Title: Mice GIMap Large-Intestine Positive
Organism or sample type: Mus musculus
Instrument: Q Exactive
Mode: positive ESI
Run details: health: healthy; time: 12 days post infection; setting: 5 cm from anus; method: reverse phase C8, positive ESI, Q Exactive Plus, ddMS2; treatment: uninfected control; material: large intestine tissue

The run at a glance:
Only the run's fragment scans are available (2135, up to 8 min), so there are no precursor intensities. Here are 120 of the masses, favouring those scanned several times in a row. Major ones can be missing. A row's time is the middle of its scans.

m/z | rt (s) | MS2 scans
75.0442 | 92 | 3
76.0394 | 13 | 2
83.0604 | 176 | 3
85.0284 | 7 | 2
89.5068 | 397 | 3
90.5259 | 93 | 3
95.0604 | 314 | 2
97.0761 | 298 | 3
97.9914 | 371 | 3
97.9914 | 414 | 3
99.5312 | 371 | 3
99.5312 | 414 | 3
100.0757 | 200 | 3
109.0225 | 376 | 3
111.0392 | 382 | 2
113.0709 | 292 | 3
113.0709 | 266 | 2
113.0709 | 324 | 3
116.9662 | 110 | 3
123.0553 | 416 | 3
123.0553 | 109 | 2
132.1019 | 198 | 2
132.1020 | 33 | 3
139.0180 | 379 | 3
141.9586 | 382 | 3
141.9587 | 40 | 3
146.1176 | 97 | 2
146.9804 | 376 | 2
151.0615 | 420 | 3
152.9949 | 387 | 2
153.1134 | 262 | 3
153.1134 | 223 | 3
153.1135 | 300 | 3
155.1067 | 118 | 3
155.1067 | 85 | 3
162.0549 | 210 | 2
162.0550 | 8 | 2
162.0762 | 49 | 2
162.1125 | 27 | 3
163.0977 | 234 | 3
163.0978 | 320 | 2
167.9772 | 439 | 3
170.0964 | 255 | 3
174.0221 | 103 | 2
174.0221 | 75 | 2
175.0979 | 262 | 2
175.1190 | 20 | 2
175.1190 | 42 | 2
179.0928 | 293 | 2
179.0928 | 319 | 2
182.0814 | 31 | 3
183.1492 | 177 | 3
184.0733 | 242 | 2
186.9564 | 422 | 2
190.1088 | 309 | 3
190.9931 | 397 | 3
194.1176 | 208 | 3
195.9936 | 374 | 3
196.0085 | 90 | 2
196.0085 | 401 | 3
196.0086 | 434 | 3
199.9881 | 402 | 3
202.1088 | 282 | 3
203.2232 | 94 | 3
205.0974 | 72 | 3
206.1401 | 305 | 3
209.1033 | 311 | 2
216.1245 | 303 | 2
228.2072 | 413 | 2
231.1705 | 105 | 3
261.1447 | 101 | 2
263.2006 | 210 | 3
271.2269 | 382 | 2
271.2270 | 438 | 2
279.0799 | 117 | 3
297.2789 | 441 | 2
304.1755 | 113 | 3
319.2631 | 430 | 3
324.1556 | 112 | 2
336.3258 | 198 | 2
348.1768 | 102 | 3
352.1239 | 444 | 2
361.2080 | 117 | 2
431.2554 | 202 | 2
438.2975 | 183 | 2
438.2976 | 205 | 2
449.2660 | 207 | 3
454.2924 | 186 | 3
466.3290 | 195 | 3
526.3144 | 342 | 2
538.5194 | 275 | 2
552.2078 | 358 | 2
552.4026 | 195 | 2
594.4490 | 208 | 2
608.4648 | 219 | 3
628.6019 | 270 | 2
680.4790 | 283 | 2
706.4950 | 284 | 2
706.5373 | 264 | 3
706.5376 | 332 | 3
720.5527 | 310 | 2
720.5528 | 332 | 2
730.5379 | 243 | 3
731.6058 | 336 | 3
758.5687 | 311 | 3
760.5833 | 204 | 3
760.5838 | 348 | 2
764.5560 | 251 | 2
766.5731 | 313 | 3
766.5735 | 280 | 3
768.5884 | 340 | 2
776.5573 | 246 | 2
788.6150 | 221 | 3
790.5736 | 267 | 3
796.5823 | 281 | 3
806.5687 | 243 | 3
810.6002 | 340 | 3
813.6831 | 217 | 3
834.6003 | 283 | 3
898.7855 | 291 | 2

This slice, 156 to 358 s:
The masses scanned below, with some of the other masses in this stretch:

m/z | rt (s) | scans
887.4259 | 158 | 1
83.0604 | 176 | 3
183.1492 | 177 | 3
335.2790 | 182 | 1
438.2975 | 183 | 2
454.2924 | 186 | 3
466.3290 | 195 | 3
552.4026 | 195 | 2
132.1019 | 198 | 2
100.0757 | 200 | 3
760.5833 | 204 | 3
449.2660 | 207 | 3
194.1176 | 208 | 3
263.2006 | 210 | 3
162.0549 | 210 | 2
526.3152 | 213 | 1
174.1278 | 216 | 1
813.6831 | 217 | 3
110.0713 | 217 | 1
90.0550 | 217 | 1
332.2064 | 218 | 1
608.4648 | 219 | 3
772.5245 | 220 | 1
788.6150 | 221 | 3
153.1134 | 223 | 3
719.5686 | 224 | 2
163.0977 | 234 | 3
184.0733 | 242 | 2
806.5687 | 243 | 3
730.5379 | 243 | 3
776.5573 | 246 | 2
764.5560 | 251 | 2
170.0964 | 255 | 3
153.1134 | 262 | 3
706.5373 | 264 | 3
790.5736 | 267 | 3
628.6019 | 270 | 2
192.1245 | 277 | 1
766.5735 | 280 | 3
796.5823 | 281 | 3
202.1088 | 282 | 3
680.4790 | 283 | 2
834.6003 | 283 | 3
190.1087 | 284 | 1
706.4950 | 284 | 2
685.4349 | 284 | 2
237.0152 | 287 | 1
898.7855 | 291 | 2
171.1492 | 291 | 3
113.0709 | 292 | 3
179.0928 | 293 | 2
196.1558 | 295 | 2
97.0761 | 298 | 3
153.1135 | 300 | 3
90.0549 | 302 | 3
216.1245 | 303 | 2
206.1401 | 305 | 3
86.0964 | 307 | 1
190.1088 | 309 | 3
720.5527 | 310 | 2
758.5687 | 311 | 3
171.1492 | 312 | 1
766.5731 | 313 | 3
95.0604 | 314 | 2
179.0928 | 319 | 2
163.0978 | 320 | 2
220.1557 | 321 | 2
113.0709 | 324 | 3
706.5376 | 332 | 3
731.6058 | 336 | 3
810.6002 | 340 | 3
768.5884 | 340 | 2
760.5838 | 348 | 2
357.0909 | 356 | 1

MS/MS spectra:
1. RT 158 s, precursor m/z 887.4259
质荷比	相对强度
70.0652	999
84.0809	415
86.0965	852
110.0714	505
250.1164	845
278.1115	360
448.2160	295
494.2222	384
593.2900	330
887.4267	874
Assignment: Small ions: 110.0714 C5H8N3+, 86.0965 C5H12N+, 84.0809 C5H10N+, 70.0652 C4H8N+. No formula scored well. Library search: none.

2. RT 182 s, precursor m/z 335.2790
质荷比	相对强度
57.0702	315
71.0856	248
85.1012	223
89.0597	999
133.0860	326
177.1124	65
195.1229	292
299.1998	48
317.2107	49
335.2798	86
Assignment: [M+H]+ of C18H38O5; a weak lead is 2-[2-[2-(2-decoxyethoxy)ethoxy]ethoxy]ethanol, CCCCCCCCCCOCCOCCOCCOCCO or something close to it. Likely class: Organooxygen compounds.
Peak formulas, by exact mass: m/z 335.2798 C18H39O5+ (precursor); m/z 195.1229 C8H19O5+; m/z 85.1012 C6H13+; m/z 71.0856 C5H11+; m/z 57.0702 C4H9+

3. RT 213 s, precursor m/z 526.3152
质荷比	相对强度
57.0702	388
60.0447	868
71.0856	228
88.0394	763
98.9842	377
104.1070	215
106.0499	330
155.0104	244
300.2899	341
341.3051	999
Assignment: A weak lead: LPS 18:0, C24H48NO9P, [M+H]+.
Peak formulas, by exact mass: m/z 341.3051 C21H41O3+; m/z 300.2899 C18H38NO2+; m/z 155.0104 C3H8O5P+; m/z 106.0499 C3H8NO3+; m/z 104.1070 C5H14NO+; m/z 98.9842 H4O4P+; m/z 88.0394 C3H6NO2+; m/z 71.0856 C5H11+; m/z 60.0447 C2H6NO+; m/z 57.0702 C4H9+

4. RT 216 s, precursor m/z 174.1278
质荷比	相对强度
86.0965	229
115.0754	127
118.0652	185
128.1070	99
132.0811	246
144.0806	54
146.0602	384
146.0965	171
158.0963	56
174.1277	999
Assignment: The ion is C12H16N+.
Possible structures (probability): 0.15 2,2,4-Trimethyl-1,2-dihydroquinoline, CC1=CC(C)(C)Nc2ccccc21 as [M+H]+; 0.04 2-(1,2,3,4-tetrahydroquinolin-2-yl)propan-2-ol, CC(C)(O)C1CCc2ccccc2N1 as [M+H-H2O]+; 0.81 other
Peak formulas, by exact mass: m/z 174.1277 C12H16N+ (precursor); m/z 158.0963 C11H12N+; m/z 146.0965 C10H12N+; m/z 144.0806 C10H10N+; m/z 132.0811 C9H10N+; m/z 118.0652 C8H8N+; m/z 86.0965 C5H12N+

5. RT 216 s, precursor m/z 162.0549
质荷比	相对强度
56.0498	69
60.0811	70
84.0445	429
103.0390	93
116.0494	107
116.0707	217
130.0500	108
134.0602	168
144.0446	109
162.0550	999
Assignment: Likely formula C9H7NO2 ([M+H]+, ion C9H8NO2+).

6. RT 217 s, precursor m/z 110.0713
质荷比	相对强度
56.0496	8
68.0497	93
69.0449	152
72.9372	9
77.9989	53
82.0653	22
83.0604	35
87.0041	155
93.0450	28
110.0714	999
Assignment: The ion is C5H8N3+.
Peak formulas, by exact mass: m/z 110.0714 C5H8N3+ (precursor); m/z 93.0450 C5H5N2+; m/z 83.0604 C4H7N2+; m/z 69.0449 C3H5N2+; m/z 68.0497 C4H6N+; m/z 56.0496 C3H6N+

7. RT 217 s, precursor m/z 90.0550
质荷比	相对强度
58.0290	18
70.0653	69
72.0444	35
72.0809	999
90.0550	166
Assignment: The ion is C3H8NO2+. Some main peaks are unassigned, so the spectrum may be mixed.

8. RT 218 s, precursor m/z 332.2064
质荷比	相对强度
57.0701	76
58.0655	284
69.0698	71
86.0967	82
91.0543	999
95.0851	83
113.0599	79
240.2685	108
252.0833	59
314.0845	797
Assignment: Tentative composition C16H30NO6+. This scan alone may not settle the call.
Peak formulas, by exact mass: m/z 113.0599 C6H9O2+; m/z 95.0851 C7H11+; m/z 91.0543 C7H7+; m/z 86.0967 C5H12N+; m/z 69.0698 C5H9+; m/z 58.0655 C3H8N+; m/z 57.0701 C4H9+

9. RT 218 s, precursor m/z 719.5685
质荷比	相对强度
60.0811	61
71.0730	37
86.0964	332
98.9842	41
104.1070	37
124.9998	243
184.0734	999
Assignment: Likely formula C39H79N2O7P ([M+H]+, ion C39H80N2O7P+).
Peak formulas, by exact mass: m/z 184.0734 C5H15NO4P+; m/z 124.9998 C2H6O4P+; m/z 98.9842 H4O4P+; m/z 86.0964 C5H12N+; m/z 60.0811 C3H10N+

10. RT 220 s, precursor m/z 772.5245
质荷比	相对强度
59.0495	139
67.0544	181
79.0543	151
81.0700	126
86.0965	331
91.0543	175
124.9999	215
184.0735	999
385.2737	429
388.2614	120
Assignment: Tentative composition C45H75NO7P+. This scan alone may not settle the call.
Peak formulas, by exact mass: m/z 388.2614 C20H39NO4P+; m/z 385.2737 C25H37O3+; m/z 184.0735 C5H15NO4P+; m/z 124.9999 C2H6O4P+; m/z 91.0543 C7H7+; m/z 86.0965 C5H12N+; m/z 81.0700 C6H9+; m/z 79.0543 C6H7+; m/z 67.0544 C5H7+; m/z 59.0495 C3H7O+

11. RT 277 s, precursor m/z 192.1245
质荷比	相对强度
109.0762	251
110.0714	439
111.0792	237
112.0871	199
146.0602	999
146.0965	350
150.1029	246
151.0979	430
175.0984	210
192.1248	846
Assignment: Tentative composition C9H14N5+.
Peak formulas, by exact mass: m/z 192.1248 C9H14N5+ (precursor); m/z 175.0984 C9H11N4+; m/z 151.0979 C7H11N4+; m/z 150.1029 C8H12N3+; m/z 112.0871 C5H10N3+; m/z 110.0714 C5H8N3+; m/z 109.0762 C6H9N2+

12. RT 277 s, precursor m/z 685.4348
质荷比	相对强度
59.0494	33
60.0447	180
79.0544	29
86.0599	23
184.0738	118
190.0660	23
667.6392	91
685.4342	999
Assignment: Small ions: 86.0599 C4H8NO+, 79.0544 C6H7+, 60.0447 C2H6NO+, 59.0494 C3H7O+. No formula scored well. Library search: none.

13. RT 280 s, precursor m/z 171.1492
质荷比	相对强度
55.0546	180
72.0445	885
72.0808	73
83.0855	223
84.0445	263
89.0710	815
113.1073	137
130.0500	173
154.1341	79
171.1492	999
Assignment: Likely formula C9H18N2O ([M+H]+, ion C9H19N2O+).
Possible structures for C9H18N2O [M+H]+ (probability): 0.44 3-Cyclohexyl-1,1-dimethylurea, CN(C)C(=O)NC1CCCCC1; 0.56 other
Peak formulas, by exact mass: m/z 171.1492 C9H19N2O+ (precursor); m/z 113.1073 C6H13N2+; m/z 89.0710 C3H9N2O+; m/z 84.0445 C4H6NO+; m/z 83.0855 C6H11+; m/z 72.0808 C4H10N+; m/z 72.0445 C3H6NO+; m/z 55.0546 C4H7+

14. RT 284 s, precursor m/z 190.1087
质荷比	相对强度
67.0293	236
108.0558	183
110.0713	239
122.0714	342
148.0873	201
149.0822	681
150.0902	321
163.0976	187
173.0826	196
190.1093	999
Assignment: The ion is C9H12N5+. This scan alone may not settle the call.
Peak formulas, by exact mass: m/z 190.1093 C9H12N5+ (precursor); m/z 173.0826 C9H9N4+; m/z 163.0976 C8H11N4+; m/z 150.0902 C7H10N4+•; m/z 149.0822 C7H9N4+; m/z 148.0873 C8H10N3+; m/z 122.0714 C6H8N3+; m/z 110.0713 C5H8N3+; m/z 108.0558 C5H6N3+; m/z 67.0293 C3H3N2+

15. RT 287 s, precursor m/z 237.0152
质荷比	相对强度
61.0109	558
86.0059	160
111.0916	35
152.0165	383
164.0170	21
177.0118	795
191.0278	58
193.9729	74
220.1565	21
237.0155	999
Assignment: [M+H]+ of C10H8N2OS2; best candidate, uncertain: 2-(4,5-dihydro-1,3-thiazol-2-yl)-1,3-benzothiazol-6-ol, Oc1ccc2nc(C3=NCCS3)sc2c1. Likely class: Benzothiazoles.
Possible structures for C10H8N2OS2 [M+H]+ (probability): 0.54 2-(4,5-dihydro-1,3-thiazol-2-yl)-1,3-benzothiazol-6-ol, Oc1ccc2nc(C3=NCCS3)sc2c1; 0.46 other
Peak formulas, by exact mass: m/z 237.0155 C10H9N2OS2+ (precursor); m/z 191.0278 C9H7N2OS+; m/z 177.0118 C8H5N2OS+; m/z 152.0165 C7H6NOS+; m/z 86.0059 C3H4NS+; m/z 61.0109 C2H5S+

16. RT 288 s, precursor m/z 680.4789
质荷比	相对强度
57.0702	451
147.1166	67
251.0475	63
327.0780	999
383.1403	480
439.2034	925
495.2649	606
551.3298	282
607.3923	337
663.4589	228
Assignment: [M+NH4]+ of C42H63O4P, probably Tris(2,4-di-tert-butylphenyl)phosphate, CC(C)(C)c1ccc(OP(=O)(Oc2ccc(C(C)(C)C)cc2C(C)(C)C)Oc2ccc(C(C)(C)C)cc2C(C)(C)C)c(C(C)(C)C)c1. Likely class: Organic phosphoric acids and derivatives.
Possible structures for C42H63O4P [M+NH4]+ (probability): 0.72 Tris(2,4-di-tert-butylphenyl)phosphate, CC(C)(C)c1ccc(OP(=O)(Oc2ccc(C(C)(C)C)cc2C(C)(C)C)Oc2ccc(C(C)(C)C)cc2C(C)(C)C)c(C(C)(C)C)c1; 0.28 other
Peak formulas, by exact mass: m/z 607.3923 C38H56O4P+; m/z 551.3298 C34H48O4P+; m/z 495.2649 C30H40O4P+; m/z 439.2034 C26H32O4P+; m/z 383.1403 C22H24O4P+; m/z 327.0780 C18H16O4P+; m/z 251.0475 C12H12O4P+; m/z 147.1166 C11H15+; m/z 57.0702 C4H9+

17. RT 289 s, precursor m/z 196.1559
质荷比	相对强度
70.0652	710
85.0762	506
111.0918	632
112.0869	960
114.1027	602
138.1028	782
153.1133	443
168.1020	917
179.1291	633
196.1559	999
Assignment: Tentative composition C9H18N5+.
Peak formulas, by exact mass: m/z 196.1559 C9H18N5+ (precursor); m/z 179.1291 C9H15N4+; m/z 153.1133 C7H13N4+; m/z 138.1028 C7H12N3+; m/z 114.1027 C5H12N3+; m/z 112.0869 C5H10N3+; m/z 111.0918 C6H11N2+; m/z 85.0762 C4H9N2+; m/z 70.0652 C4H8N+

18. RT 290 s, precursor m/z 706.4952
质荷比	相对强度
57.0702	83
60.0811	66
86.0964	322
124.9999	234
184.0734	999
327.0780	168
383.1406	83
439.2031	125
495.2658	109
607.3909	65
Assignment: Small ions: 86.0964 C5H12N+, 60.0811 C3H10N+, 57.0702 C4H9+. No formula scored well. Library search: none.

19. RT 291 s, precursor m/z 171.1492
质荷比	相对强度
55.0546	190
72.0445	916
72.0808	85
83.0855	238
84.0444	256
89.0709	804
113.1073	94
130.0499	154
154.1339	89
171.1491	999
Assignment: Likely formula C9H18N2O ([M+H]+, ion C9H19N2O+).
Possible structures for C9H18N2O [M+H]+ (probability): 0.27 3-Cyclohexyl-1,1-dimethylurea, CN(C)C(=O)NC1CCCCC1; 0.73 other
Peak formulas, by exact mass: m/z 171.1491 C9H19N2O+ (precursor); m/z 113.1073 C6H13N2+; m/z 89.0709 C3H9N2O+; m/z 84.0444 C4H6NO+; m/z 83.0855 C6H11+; m/z 72.0808 C4H10N+; m/z 72.0445 C3H6NO+; m/z 55.0546 C4H7+

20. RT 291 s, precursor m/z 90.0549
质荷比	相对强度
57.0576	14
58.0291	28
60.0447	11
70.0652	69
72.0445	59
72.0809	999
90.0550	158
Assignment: The ion is C3H8NO2+. Some main peaks are unassigned, so the spectrum may be mixed.

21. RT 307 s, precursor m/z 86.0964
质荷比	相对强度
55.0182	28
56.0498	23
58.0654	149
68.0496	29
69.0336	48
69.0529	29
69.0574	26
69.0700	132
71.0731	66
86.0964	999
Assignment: Likely formula C5H11N ([M+H]+, ion C5H12N+). Likely class: Organonitrogen compounds.
Peak formulas, by exact mass: m/z 86.0964 C5H12N+ (precursor); m/z 69.0700 C5H9+; m/z 58.0654 C3H8N+; m/z 56.0498 C3H6N+

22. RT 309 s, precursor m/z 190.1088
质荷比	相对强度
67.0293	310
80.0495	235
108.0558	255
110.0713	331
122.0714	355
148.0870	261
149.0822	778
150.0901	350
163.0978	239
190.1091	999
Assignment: The ion is C9H12N5+. This scan alone may not settle the call.
Peak formulas, by exact mass: m/z 190.1091 C9H12N5+ (precursor); m/z 163.0978 C8H11N4+; m/z 150.0901 C7H10N4+•; m/z 149.0822 C7H9N4+; m/z 148.0870 C8H10N3+; m/z 122.0714 C6H8N3+; m/z 110.0713 C5H8N3+; m/z 108.0558 C5H6N3+; m/z 80.0495 C5H6N+; m/z 67.0293 C3H3N2+

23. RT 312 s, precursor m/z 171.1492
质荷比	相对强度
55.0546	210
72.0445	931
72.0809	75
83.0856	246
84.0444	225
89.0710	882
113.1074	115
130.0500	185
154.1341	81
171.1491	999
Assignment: Likely formula C9H18N2O ([M+H]+, ion C9H19N2O+).
Possible structures for C9H18N2O [M+H]+ (probability): 0.27 3-Cyclohexyl-1,1-dimethylurea, CN(C)C(=O)NC1CCCCC1; 0.73 other
Peak formulas, by exact mass: m/z 171.1491 C9H19N2O+ (precursor); m/z 113.1074 C6H13N2+; m/z 89.0710 C3H9N2O+; m/z 84.0444 C4H6NO+; m/z 83.0856 C6H11+; m/z 72.0809 C4H10N+; m/z 72.0445 C3H6NO+; m/z 55.0546 C4H7+

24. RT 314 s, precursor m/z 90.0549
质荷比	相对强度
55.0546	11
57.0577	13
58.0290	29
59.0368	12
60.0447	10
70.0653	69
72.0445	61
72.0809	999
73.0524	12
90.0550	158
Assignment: The ion is C3H8NO2+. Some main peaks are unassigned, so the spectrum may be mixed.

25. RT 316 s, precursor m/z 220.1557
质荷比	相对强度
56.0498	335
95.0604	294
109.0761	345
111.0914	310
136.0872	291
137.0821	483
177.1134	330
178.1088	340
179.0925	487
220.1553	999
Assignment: Tentative composition C11H18N5+.
Peak formulas, by exact mass: m/z 220.1553 C11H18N5+ (precursor); m/z 178.1088 C8H12N5+; m/z 137.0821 C6H9N4+; m/z 136.0872 C7H10N3+; m/z 111.0914 C6H11N2+; m/z 109.0761 C6H9N2+; m/z 95.0604 C5H7N2+; m/z 56.0498 C3H6N+

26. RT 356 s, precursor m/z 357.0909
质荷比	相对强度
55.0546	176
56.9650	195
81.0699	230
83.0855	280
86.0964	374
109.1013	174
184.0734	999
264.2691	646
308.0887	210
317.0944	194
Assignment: Small ions: 109.1013 C8H13+, 86.0964 C5H12N+, 83.0855 C6H11+, 81.0699 C6H9+, 55.0546 C4H7+. No formula scored well. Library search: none.

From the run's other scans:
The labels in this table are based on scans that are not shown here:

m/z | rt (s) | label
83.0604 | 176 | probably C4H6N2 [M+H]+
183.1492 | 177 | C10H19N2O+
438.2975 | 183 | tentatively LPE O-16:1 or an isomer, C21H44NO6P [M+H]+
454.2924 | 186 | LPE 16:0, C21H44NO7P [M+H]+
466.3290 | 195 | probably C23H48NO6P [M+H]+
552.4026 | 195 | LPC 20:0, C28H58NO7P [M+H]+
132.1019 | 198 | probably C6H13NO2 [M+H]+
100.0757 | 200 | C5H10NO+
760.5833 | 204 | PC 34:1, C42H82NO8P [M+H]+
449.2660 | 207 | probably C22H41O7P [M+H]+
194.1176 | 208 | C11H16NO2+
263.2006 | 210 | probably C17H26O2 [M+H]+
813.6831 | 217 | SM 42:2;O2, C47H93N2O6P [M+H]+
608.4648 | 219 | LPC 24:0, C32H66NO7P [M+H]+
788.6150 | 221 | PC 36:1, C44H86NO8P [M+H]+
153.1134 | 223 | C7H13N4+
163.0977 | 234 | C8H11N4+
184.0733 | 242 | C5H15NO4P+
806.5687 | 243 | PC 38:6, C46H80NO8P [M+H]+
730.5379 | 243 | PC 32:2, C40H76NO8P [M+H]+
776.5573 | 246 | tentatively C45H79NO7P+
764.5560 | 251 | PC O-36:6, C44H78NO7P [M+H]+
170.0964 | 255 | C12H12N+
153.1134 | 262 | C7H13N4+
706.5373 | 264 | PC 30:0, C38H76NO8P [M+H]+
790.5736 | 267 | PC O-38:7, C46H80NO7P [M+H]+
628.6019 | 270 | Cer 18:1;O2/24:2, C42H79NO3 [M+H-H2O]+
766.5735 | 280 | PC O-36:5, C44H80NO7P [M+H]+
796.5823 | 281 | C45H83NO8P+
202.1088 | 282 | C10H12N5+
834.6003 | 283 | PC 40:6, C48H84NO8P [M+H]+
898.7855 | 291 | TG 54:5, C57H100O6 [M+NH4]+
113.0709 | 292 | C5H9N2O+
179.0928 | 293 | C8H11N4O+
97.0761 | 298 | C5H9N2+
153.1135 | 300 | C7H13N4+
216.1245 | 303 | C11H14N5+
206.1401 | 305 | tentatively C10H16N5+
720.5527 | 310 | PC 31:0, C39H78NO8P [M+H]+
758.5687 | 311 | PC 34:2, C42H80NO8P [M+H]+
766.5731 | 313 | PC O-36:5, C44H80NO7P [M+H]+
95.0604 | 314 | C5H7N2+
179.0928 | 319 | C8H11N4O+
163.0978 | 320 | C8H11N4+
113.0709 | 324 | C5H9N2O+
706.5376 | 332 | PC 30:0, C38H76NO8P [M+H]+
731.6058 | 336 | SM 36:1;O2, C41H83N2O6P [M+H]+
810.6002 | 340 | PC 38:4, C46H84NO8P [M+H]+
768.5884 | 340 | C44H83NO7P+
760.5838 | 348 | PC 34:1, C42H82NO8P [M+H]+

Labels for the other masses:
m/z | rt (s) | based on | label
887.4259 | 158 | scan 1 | no label
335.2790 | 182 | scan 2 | tentatively 2-[2-[2-(2-decoxyethoxy)ethoxy]ethoxy]ethanol or an isomer, C18H38O5 [M+H]+, usually a lab contaminant
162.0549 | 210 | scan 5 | probably C9H7NO2 [M+H]+
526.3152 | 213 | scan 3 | tentatively LPS 18:0, C24H48NO9P [M+H]+
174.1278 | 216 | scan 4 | C12H16N+
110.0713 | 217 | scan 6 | C5H8N3+
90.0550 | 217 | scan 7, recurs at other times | probably C3H8NO2+ (the spectrum may be mixed) (perhaps background, or a peak's tail)
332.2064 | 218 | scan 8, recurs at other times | tentatively C16H30NO6+ (perhaps background, or a peak's tail)
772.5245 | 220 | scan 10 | tentatively C45H75NO7P+
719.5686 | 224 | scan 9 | probably C39H79N2O7P [M+H]+
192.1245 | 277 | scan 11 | tentatively C9H14N5+
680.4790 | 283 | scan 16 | likely Tris(2,4-di-tert-butylphenyl)phosphate, C42H63O4P [M+NH4]+, usually a lab contaminant
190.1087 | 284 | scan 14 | probably C9H12N5+
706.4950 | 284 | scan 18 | no label
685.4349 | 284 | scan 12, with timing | probably [M+Na]+ of the molecule that gives 680.4790 (likely Tris(2,4-di-tert-butylphenyl)phosphate), usually a lab contaminant
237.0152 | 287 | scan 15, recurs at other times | tentatively 2-(4,5-dihydro-1,3-thiazol-2-yl)-1,3-benzothiazol-6-ol, C10H8N2OS2 [M+H]+ (perhaps background, or a peak's tail)
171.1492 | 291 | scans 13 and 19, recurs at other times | probably C9H18N2O [M+H]+ (perhaps background, or a peak's tail)
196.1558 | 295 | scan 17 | tentatively C9H18N5+
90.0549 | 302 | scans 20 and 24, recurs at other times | probably C3H8NO2+ (the spectrum may be mixed) (perhaps background, or a peak's tail)
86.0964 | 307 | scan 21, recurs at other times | probably C5H11N [M+H]+ (perhaps background, or a peak's tail)
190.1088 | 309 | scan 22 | probably C9H12N5+
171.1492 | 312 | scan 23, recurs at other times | probably C9H18N2O [M+H]+ (perhaps background, or a peak's tail)
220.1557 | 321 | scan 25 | tentatively C11H18N5+
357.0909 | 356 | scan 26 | no label

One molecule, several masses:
- At 283 s, 2 masses probably come from one molecule, likely Tris(2,4-di-tert-butylphenyl)phosphate (C42H63O4P), usually a lab contaminant: 680.4790 [M+NH4]+ and 685.4349 [M+Na]+.